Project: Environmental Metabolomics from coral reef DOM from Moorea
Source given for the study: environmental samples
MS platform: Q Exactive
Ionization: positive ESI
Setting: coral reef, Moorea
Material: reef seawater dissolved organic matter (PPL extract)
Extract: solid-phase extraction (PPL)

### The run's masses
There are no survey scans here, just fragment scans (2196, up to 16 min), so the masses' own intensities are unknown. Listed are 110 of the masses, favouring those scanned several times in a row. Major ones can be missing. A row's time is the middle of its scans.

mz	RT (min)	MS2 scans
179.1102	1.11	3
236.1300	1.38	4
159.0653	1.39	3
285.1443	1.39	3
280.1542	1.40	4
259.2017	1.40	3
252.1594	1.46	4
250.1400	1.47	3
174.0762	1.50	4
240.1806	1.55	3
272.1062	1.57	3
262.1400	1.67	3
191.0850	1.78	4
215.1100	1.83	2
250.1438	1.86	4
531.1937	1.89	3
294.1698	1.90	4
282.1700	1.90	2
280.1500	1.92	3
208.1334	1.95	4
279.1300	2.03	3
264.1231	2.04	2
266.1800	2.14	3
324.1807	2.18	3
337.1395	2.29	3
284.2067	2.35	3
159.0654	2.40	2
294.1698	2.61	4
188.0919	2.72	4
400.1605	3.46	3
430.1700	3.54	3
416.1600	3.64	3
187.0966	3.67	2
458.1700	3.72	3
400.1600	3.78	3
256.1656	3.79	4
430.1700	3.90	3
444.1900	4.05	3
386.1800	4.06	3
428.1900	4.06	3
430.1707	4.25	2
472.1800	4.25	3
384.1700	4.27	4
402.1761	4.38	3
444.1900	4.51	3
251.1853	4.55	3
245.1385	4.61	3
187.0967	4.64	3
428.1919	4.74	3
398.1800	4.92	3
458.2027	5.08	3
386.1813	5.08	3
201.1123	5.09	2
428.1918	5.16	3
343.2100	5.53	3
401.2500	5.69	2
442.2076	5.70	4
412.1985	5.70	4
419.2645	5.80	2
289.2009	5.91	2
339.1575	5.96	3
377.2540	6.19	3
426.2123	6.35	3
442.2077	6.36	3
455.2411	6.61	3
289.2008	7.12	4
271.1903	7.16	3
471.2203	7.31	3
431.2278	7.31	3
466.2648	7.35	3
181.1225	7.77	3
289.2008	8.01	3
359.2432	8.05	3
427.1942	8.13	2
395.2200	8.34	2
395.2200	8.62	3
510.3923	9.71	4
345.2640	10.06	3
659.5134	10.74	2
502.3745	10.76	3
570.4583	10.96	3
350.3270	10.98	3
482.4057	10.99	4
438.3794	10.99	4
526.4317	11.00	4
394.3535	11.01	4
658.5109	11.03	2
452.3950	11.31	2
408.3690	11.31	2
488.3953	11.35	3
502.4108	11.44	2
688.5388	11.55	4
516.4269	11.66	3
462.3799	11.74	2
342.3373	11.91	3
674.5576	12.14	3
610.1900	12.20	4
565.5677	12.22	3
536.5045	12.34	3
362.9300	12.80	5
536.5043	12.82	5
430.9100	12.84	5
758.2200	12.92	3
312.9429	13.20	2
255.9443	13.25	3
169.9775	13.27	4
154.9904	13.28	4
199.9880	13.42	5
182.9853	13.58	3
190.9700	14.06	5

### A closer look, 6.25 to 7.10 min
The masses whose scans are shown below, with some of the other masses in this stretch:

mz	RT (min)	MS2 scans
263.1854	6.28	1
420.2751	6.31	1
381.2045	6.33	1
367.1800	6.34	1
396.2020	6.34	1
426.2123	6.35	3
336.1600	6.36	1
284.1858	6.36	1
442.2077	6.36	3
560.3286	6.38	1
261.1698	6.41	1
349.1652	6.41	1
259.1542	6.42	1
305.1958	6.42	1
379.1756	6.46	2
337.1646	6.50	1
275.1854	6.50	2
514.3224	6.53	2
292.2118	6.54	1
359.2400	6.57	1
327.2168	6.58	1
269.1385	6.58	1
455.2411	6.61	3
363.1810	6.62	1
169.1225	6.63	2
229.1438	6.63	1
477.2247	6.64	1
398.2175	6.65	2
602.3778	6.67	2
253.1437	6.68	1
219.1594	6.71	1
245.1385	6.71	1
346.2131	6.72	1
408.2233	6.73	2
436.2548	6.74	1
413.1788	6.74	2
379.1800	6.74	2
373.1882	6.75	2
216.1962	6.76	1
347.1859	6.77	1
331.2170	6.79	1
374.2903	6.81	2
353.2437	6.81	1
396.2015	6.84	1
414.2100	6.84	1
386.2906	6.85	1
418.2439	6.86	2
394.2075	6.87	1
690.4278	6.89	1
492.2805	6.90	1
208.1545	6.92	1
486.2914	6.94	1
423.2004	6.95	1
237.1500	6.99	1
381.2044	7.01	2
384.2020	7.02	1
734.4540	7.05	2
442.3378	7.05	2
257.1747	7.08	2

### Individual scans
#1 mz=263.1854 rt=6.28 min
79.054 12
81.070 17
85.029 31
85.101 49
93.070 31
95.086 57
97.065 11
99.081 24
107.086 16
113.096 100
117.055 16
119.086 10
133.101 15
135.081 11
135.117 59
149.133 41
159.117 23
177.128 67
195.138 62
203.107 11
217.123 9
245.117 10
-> C13H27O5+; most likely C13H26O5 as [M+H]+. No structure assigned.
Fragment ions: 195.138 = C12H19O2+ | 177.128 = C12H17O+ | 159.117 = C12H15+ | 149.133 = C11H17+ | 135.117 = C10H15+ | 135.081 = C9H11O+ | 133.101 = C10H13+ | 119.086 = C9H11+ | 117.055 = C5H9O3+ | 113.096 = C7H13O+ | 107.086 = C8H11+ | 99.081 = C6H11O+ | 97.065 = C6H9O+ | 95.086 = C7H11+ | 93.070 = C7H9+ | 85.101 = C6H13+ | 85.029 = C4H5O2+ | 81.070 = C6H9+ | 79.054 = C6H7+

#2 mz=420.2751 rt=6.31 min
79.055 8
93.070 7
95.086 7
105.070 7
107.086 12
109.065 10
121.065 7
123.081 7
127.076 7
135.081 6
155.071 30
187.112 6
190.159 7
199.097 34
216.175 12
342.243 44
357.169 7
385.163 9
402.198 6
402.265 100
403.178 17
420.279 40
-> C24H38NO5+; most likely C24H37NO5 as [M+H]+. No structure assigned.
Fragment ions: 420.279 = C24H38NO5+ (precursor) | 402.265 = C24H36NO4+ (loss of H2O) | 342.243 = C22H32NO2+ (loss of C2H6O3) | 216.175 = C15H22N+ | 199.097 = C10H15O4+ | 190.159 = C13H20N+ | 187.112 = C13H15O+ | 155.071 = C8H11O3+ | 135.081 = C9H11O+ | 127.076 = C7H11O2+ | 123.081 = C8H11O+ | 121.065 = C8H9O+ | 109.065 = C7H9O+ | 107.086 = C8H11+ | 105.070 = C8H9+ | 95.086 = C7H11+ | 93.070 = C7H9+ | 79.055 = C6H7+

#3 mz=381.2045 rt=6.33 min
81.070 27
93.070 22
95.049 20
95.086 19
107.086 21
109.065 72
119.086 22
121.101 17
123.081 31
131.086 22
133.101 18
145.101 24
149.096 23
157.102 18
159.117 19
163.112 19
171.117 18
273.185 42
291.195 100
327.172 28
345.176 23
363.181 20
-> Precursor loses 3 H2O to 327.172. Small ions: 171.117 C13H15+, 163.112 C11H15O+, 159.117 C12H15+, 157.102 C12H13+, 149.096 C10H13O+, 145.101 C11H13+, 133.101 C10H13+, 131.086 C10H11+, 123.081 C8H11O+, 121.101 C9H13+, 119.086 C9H11+, 109.065 C7H9O+, 107.086 C8H11+, 95.086 C7H11+, 95.049 C6H7O+, 93.070 C7H9+, 81.070 C6H9+.

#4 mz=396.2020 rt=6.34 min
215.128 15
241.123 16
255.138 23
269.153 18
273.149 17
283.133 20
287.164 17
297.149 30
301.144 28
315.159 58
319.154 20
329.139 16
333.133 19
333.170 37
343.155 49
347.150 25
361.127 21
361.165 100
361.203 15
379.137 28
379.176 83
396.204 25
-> C20H30NO7+; most likely C20H26O7 as [M+NH4]+. No structure assigned.
Fragment ions: 396.204 = C20H30NO7+ (precursor) | 379.176 = C20H27O7+ (loss of NH3) | 361.165 = C20H25O6+ (loss of H2O + NH3) | 347.150 = C19H23O6+ | 343.155 = C20H23O5+ (loss of 2 H2O + NH3) | 333.170 = C19H25O5+ (loss of CH5NO2) | 333.133 = C18H21O6+ | 329.139 = C19H21O5+ | 319.154 = C18H23O5+ (loss of C2H7NO2) | 315.159 = C19H23O4+ | 301.144 = C18H21O4+ | 297.149 = C19H21O3+ | 287.164 = C18H23O3+ | 283.133 = C18H19O3+ | 273.149 = C17H21O3+ | 269.153 = C18H21O2+ | 255.138 = C17H19O2+ | 215.128 = C11H19O4+

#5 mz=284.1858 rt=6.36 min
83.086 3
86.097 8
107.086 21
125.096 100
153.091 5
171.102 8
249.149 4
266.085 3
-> Composition C15H26NO4+; not identified further.
Fragment ions: 249.149 = C15H21O3+ (loss of H2O + NH3) | 171.102 = C9H15O3+ | 153.091 = C9H13O2+ | 125.096 = C8H13O+ | 107.086 = C8H11+ | 86.097 = C5H12N+

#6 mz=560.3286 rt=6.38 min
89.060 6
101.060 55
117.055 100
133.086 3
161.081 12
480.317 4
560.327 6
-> C24H50NO13+; most likely C24H46O13 as [M+NH4]+. No structure assigned. Likely class: Carboxylic acids and derivatives.
Fragment ions: 560.327 = C24H50NO13+ (precursor) | 161.081 = C7H13O4+ | 117.055 = C5H9O3+ | 101.060 = C5H9O2+ | 89.060 = C4H9O2+
Candidates for C24H46O13 [M+NH4]+, with the chance of each: 10% CCOC(=O)CCOCCOCCOCCOCCOCCOCCOCCOCCOCC(=O)OC | 4% COC(=O)CCCOCCOCCOCCOCCOCCOCCOCCOCCOCC(=O)OC (in silico) | 3% COC(=O)COCCOCCOCCOCCOCCOCCOCCOCCOCCOCC(C)=O (in silico) | 83% not listed

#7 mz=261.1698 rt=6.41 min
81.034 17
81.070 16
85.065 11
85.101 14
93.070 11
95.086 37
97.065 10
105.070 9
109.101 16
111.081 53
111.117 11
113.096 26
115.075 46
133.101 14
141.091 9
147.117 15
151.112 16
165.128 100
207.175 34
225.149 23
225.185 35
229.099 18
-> C13H25O5+; most likely C13H24O5 as [M+H]+. No structure assigned.
Fragment ions: 225.149 = C13H21O3+ (loss of 2 H2O) | 165.128 = C11H17O+ | 151.112 = C10H15O+ | 147.117 = C11H15+ | 141.091 = C8H13O2+ | 133.101 = C10H13+ | 115.075 = C6H11O2+ | 113.096 = C7H13O+ | 111.117 = C8H15+ | 111.081 = C7H11O+ | 109.101 = C8H13+ | 105.070 = C8H9+ | 97.065 = C6H9O+ | 95.086 = C7H11+ | 93.070 = C7H9+ | 85.101 = C6H13+ | 85.065 = C5H9O+ | 81.070 = C6H9+ | 81.034 = C5H5O+

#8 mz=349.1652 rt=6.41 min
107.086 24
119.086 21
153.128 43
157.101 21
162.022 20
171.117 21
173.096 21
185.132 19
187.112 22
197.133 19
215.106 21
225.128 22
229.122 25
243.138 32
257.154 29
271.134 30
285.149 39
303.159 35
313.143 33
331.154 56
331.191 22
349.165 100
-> Composition C19H25O6+; not identified further.
Fragment ions: 349.165 = C19H25O6+ (precursor) | 331.154 = C19H23O5+ (loss of H2O) | 313.143 = C19H21O4+ (loss of 2 H2O) | 303.159 = C18H23O4+ (loss of CH2O2) | 285.149 = C18H21O3+ (loss of CH2O2 + H2O) | 271.134 = C17H19O3+ (loss of C2H6O3) | 257.154 = C17H21O2+ (loss of C2H4O4) | 243.138 = C16H19O2+ | 229.122 = C15H17O2+ | 225.128 = C16H17O+ | 215.106 = C14H15O2+ | 197.133 = C15H17+ | 187.112 = C13H15O+ | 185.132 = C14H17+ | 173.096 = C12H13O+ | 171.117 = C13H15+ | 157.101 = C12H13+ | 153.128 = C10H17O+ | 119.086 = C9H11+ | 107.086 = C8H11+

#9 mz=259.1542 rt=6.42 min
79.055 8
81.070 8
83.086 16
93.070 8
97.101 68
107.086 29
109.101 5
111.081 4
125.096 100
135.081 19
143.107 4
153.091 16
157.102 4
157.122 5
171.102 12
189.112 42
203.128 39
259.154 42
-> Composition C13H23O5+; not identified further.
Fragment ions: 259.154 = C13H23O5+ (precursor) | 203.128 = C10H19O4+ (loss of C3H4O) | 189.112 = C9H17O4+ (loss of C4H6O) | 171.102 = C9H15O3+ (loss of C4H8O2) | 157.122 = C9H17O2+ | 153.091 = C9H13O2+ | 135.081 = C9H11O+ | 125.096 = C8H13O+ | 109.101 = C8H13+ | 107.086 = C8H11+ | 97.101 = C7H13+ | 93.070 = C7H9+ | 83.086 = C6H11+ | 81.070 = C6H9+ | 79.055 = C6H7+

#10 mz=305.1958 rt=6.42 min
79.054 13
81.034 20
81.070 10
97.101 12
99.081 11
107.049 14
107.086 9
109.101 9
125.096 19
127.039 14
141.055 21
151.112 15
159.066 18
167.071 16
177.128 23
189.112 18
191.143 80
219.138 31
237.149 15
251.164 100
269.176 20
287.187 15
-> C15H29O6+; most likely C15H28O6 as [M+H]+. No structure assigned.
Fragment ions: 269.176 = C15H25O4+ (loss of 2 H2O) | 251.164 = C15H23O3+ (loss of 3 H2O) | 237.149 = C14H21O3+ | 219.138 = C14H19O2+ | 191.143 = C13H19O+ | 189.112 = C9H17O4+ | 177.128 = C12H17O+ | 167.071 = C9H11O3+ | 159.066 = C7H11O4+ | 151.112 = C10H15O+ | 141.055 = C7H9O3+ | 127.039 = C6H7O3+ | 125.096 = C8H13O+ | 109.101 = C8H13+ | 107.086 = C8H11+ | 107.049 = C7H7O+ | 99.081 = C6H11O+ | 97.101 = C7H13+ | 81.070 = C6H9+ | 81.034 = C5H5O+ | 79.054 = C6H7+

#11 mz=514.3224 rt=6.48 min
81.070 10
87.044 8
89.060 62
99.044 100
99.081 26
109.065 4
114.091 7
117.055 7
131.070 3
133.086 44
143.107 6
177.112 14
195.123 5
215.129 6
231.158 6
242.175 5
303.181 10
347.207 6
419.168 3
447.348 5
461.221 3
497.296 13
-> C23H48NO11+; most likely C23H44O11 as [M+NH4]+. No structure assigned.
Fragment ions: 497.296 = C23H45O11+ (loss of NH3) | 242.175 = C13H24NO3+ | 215.129 = C11H19O4+ | 195.123 = C8H19O5+ | 177.112 = C8H17O4+ | 143.107 = C8H15O2+ | 133.086 = C6H13O3+ | 117.055 = C5H9O3+ | 99.081 = C6H11O+ | 99.044 = C5H7O2+ | 89.060 = C4H9O2+ | 87.044 = C4H7O2+ | 81.070 = C6H9+

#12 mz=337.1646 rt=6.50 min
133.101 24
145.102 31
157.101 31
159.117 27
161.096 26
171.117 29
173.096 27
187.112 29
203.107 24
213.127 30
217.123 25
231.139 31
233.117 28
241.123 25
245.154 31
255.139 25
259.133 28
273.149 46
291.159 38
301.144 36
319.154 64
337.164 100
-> Composition C18H25O6+; not identified further.
Fragment ions: 337.164 = C18H25O6+ (precursor) | 319.154 = C18H23O5+ (loss of H2O) | 301.144 = C18H21O4+ (loss of 2 H2O) | 291.159 = C17H23O4+ (loss of CH2O2) | 273.149 = C17H21O3+ (loss of CH2O2 + H2O) | 259.133 = C16H19O3+ (loss of C2H6O3) | 255.139 = C17H19O2+ | 245.154 = C16H21O2+ (loss of C2H4O4) | 241.123 = C16H17O2+ | 233.117 = C14H17O3+ | 231.139 = C15H19O2+ | 217.123 = C14H17O2+ | 213.127 = C15H17O+ | 203.107 = C13H15O2+ | 187.112 = C13H15O+ | 173.096 = C12H13O+ | 171.117 = C13H15+ | 161.096 = C11H13O+ | 159.117 = C12H15+ | 157.101 = C12H13+ | 145.102 = C11H13+ | 133.101 = C10H13+

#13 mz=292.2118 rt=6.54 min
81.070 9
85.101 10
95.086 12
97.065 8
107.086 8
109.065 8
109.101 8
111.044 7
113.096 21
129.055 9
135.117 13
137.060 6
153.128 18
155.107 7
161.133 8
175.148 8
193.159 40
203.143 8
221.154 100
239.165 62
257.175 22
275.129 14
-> C14H30NO5+; most likely C14H26O5 as [M+NH4]+. No structure assigned.
Fragment ions: 257.175 = C14H25O4+ (loss of H2O + NH3) | 239.165 = C14H23O3+ (loss of 2 H2O + NH3) | 221.154 = C14H21O2+ | 203.143 = C14H19O+ | 193.159 = C13H21O+ | 175.148 = C13H19+ | 161.133 = C12H17+ | 155.107 = C9H15O2+ | 153.128 = C10H17O+ | 137.060 = C8H9O2+ | 135.117 = C10H15+ | 129.055 = C6H9O3+ | 113.096 = C7H13O+ | 111.044 = C6H7O2+ | 109.101 = C8H13+ | 109.065 = C7H9O+ | 107.086 = C8H11+ | 97.065 = C6H9O+ | 95.086 = C7H11+ | 85.101 = C6H13+ | 81.070 = C6H9+

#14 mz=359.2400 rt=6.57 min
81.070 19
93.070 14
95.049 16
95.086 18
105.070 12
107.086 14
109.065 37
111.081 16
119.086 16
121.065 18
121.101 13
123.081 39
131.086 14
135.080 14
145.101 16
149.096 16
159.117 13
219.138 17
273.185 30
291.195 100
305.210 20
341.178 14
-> Small ions: 159.117 C12H15+, 149.096 C10H13O+, 145.101 C11H13+, 135.080 C9H11O+, 131.086 C10H11+, 123.081 C8H11O+, 121.101 C9H13+, 121.065 C8H9O+, 119.086 C9H11+, 111.081 C7H11O+, 109.065 C7H9O+, 107.086 C8H11+, 105.070 C8H9+, 95.086 C7H11+, 95.049 C6H7O+, 93.070 C7H9+, 81.070 C6H9+.

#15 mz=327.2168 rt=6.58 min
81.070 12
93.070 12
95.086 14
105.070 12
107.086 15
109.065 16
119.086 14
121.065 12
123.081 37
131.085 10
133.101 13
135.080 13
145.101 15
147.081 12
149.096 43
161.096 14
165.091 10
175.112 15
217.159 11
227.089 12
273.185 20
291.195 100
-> C18H31O5+; most likely C18H30O5 as [M+H]+. No structure assigned.
Fragment ions: 291.195 = C18H27O3+ (loss of 2 H2O) | 273.185 = C18H25O2+ (loss of 3 H2O) | 217.159 = C15H21O+ | 175.112 = C12H15O+ | 165.091 = C10H13O2+ | 161.096 = C11H13O+ | 149.096 = C10H13O+ | 147.081 = C10H11O+ | 145.101 = C11H13+ | 135.080 = C9H11O+ | 133.101 = C10H13+ | 131.085 = C10H11+ | 123.081 = C8H11O+ | 121.065 = C8H9O+ | 119.086 = C9H11+ | 109.065 = C7H9O+ | 107.086 = C8H11+ | 105.070 = C8H9+ | 95.086 = C7H11+ | 93.070 = C7H9+ | 81.070 = C6H9+

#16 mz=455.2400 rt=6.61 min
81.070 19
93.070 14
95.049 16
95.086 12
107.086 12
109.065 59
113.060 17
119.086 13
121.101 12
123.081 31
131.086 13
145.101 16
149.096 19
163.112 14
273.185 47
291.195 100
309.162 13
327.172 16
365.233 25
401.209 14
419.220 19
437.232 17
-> Ion formula probably C22H35N2O8+. This ion alone may not settle the call.
Fragment ions: 401.209 = C22H29N2O5+ (loss of 3 H2O) | 365.233 = C21H33O5+ (loss of CH2N2O3) | 291.195 = C18H27O3+ | 273.185 = C18H25O2+ | 163.112 = C11H15O+ | 149.096 = C10H13O+ | 145.101 = C11H13+ | 131.086 = C10H11+ | 123.081 = C8H11O+ | 121.101 = C9H13+ | 119.086 = C9H11+ | 113.060 = C6H9O2+ | 109.065 = C7H9O+ | 107.086 = C8H11+ | 95.086 = C7H11+ | 95.049 = C6H7O+ | 93.070 = C7H9+ | 81.070 = C6H9+

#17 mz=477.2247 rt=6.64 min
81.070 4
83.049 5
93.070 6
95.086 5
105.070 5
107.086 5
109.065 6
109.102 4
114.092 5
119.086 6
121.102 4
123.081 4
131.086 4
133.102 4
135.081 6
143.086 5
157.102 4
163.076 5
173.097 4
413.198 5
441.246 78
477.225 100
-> Small ions: 157.102 C12H13+, 135.081 C9H11O+, 133.102 C10H13+, 131.086 C10H11+, 123.081 C8H11O+, 121.102 C9H13+, 119.086 C9H11+, 114.092 C6H12NO+, 109.102 C8H13+, 109.065 C7H9O+, 107.086 C8H11+, 105.070 C8H9+, 95.086 C7H11+, 93.070 C7H9+, 83.049 C5H7O+, 81.070 C6H9+.

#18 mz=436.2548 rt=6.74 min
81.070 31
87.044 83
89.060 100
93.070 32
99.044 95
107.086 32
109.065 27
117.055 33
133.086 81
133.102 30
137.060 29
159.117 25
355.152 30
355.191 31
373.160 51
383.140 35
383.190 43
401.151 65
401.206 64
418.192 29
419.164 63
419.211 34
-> Ion formula probably C20H38NO9+. This scan alone may not settle the call.
Fragment ions: 159.117 = C12H15+ | 137.060 = C8H9O2+ | 133.102 = C10H13+ | 133.086 = C6H13O3+ | 117.055 = C5H9O3+ | 109.065 = C7H9O+ | 107.086 = C8H11+ | 99.044 = C5H7O2+ | 93.070 = C7H9+ | 89.060 = C4H9O2+ | 87.044 = C4H7O2+ | 81.070 = C6H9+

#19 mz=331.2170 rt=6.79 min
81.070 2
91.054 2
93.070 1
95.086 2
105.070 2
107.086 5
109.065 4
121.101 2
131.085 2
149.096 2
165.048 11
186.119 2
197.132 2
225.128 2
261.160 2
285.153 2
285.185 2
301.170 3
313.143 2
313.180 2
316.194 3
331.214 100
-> Small ions: 131.085 C10H11+, 121.101 C9H13+, 109.065 C7H9O+, 107.086 C8H11+, 105.070 C8H9+, 95.086 C7H11+, 93.070 C7H9+, 91.054 C7H7+, 81.070 C6H9+. Often a marker: 91.054 (benzyl or tropylium); isomers are possible.

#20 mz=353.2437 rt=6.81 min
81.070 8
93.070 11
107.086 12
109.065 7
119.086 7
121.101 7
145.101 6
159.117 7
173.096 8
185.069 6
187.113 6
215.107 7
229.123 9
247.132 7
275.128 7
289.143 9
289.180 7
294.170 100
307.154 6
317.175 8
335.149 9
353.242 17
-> Ion formula probably C19H33N2O4+. This ion alone may not settle the call.
Fragment ions: 353.242 = C19H33N2O4+ (precursor) | 294.170 = C16H24NO4+ (loss of C3H9N) | 289.180 = C18H25O3+ | 187.113 = C13H15O+ | 173.096 = C12H13O+ | 159.117 = C12H15+ | 145.101 = C11H13+ | 121.101 = C9H13+ | 119.086 = C9H11+ | 109.065 = C7H9O+ | 107.086 = C8H11+ | 93.070 = C7H9+ | 81.070 = C6H9+

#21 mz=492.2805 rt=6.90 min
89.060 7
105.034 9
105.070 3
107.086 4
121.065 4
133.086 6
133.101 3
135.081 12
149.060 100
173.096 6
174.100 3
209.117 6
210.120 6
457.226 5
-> [M+NH4]+ of C23H38O10; best candidate, uncertain: O=C(OCCOCCOCCOCCOCCOCCOCCOCCO)c1ccccc1.
Fragment ions: 209.117 = C12H17O3+ | 173.096 = C12H13O+ | 149.060 = C9H9O2+ | 135.081 = C9H11O+ | 133.086 = C6H13O3+ | 107.086 = C8H11+ | 105.034 = C7H5O+ | 89.060 = C4H9O2+
Candidates for C23H38O10 [M+NH4]+, with the chance of each: 65% O=C(OCCOCCOCCOCCOCCOCCOCCOCCO)c1ccccc1 | 35% not listed

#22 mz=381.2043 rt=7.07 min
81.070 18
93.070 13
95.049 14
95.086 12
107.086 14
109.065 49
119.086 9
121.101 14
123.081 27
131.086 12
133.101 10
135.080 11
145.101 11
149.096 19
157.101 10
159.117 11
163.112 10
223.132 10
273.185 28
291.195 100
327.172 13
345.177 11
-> Precursor loses 3 H2O to 327.172. Small ions: 163.112 C11H15O+, 159.117 C12H15+, 157.101 C12H13+, 149.096 C10H13O+, 145.101 C11H13+, 135.080 C9H11O+, 133.101 C10H13+, 131.086 C10H11+, 123.081 C8H11O+, 121.101 C9H13+, 119.086 C9H11+, 109.065 C7H9O+, 107.086 C8H11+, 95.086 C7H11+, 95.049 C6H7O+, 93.070 C7H9+, 81.070 C6H9+. Candidate ion formulas, none certain: C22H30NaO4+, score 0.08.

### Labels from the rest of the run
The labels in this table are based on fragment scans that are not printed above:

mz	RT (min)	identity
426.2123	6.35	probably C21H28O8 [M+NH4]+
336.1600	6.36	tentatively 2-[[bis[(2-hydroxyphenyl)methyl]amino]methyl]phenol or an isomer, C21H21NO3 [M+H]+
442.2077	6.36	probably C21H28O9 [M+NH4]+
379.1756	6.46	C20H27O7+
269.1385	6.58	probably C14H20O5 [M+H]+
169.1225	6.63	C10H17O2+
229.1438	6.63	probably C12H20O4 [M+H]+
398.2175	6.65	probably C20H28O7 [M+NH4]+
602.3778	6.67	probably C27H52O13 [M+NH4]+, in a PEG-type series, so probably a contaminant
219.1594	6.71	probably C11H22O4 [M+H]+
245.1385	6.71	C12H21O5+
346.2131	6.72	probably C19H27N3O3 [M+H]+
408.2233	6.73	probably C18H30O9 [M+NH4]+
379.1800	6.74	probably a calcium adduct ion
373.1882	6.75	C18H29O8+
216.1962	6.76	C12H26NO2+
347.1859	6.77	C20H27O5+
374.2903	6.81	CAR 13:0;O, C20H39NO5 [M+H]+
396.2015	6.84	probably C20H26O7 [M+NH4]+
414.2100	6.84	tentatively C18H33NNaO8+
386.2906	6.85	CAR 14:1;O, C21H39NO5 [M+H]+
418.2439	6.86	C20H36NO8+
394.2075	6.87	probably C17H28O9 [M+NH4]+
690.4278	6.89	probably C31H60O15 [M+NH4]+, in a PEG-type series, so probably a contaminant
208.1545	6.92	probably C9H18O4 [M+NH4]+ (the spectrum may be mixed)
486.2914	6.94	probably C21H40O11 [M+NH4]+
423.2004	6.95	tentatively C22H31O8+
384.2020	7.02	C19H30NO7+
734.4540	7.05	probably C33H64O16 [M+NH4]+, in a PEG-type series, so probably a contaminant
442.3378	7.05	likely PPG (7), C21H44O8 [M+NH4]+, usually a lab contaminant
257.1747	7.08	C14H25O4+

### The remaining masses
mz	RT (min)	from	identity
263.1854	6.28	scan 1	probably C13H26O5 [M+H]+
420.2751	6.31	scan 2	probably C24H37NO5 [M+H]+
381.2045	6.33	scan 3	unassigned
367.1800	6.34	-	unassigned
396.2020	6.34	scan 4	probably C20H26O7 [M+NH4]+
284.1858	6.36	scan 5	C15H26NO4+
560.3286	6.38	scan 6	probably C24H46O13 [M+NH4]+
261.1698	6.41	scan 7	probably C13H24O5 [M+H]+
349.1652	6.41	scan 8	C19H25O6+
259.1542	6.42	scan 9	C13H23O5+
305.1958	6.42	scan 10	probably C15H28O6 [M+H]+
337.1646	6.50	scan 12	C18H25O6+
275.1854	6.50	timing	probably [M+H]+ of the molecule that gives 292.2118 (C14H26O5)
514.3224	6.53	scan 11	probably C23H44O11 [M+NH4]+
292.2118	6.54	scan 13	probably C14H26O5 [M+NH4]+
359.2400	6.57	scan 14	unassigned
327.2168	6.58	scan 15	probably C18H30O5 [M+H]+
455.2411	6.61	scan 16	tentatively C22H35N2O8+
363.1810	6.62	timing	probably [M+H-H2O]+ of the molecule that gives 398.2175 (C20H28O7)
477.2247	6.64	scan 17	unassigned
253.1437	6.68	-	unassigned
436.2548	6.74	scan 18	tentatively C20H38NO9+
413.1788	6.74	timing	probably [M+Na]+ of the molecule that gives 408.2233 (C18H30O9)
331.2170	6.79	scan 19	unassigned
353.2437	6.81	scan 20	tentatively C19H33N2O4+
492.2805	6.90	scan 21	tentatively O=C(OCCOCCOCCOCCOCCOCCOCCOCCO)c1ccccc1, C23H38O10 [M+NH4]+, usually a lab contaminant
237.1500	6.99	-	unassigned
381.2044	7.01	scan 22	unassigned

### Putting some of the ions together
- At 6.54 min, 2 masses probably come from one molecule, C14H26O5: 292.2118 [M+NH4]+ and 275.1854 [M+H]+.
- At 6.65 min, 2 masses probably come from one molecule, C20H28O7: 398.2175 [M+NH4]+ and 363.1810 [M+H-H2O]+.
- At 6.73 min, 2 masses probably come from one molecule, C18H30O9: 408.2233 [M+NH4]+ and 413.1788 [M+Na]+.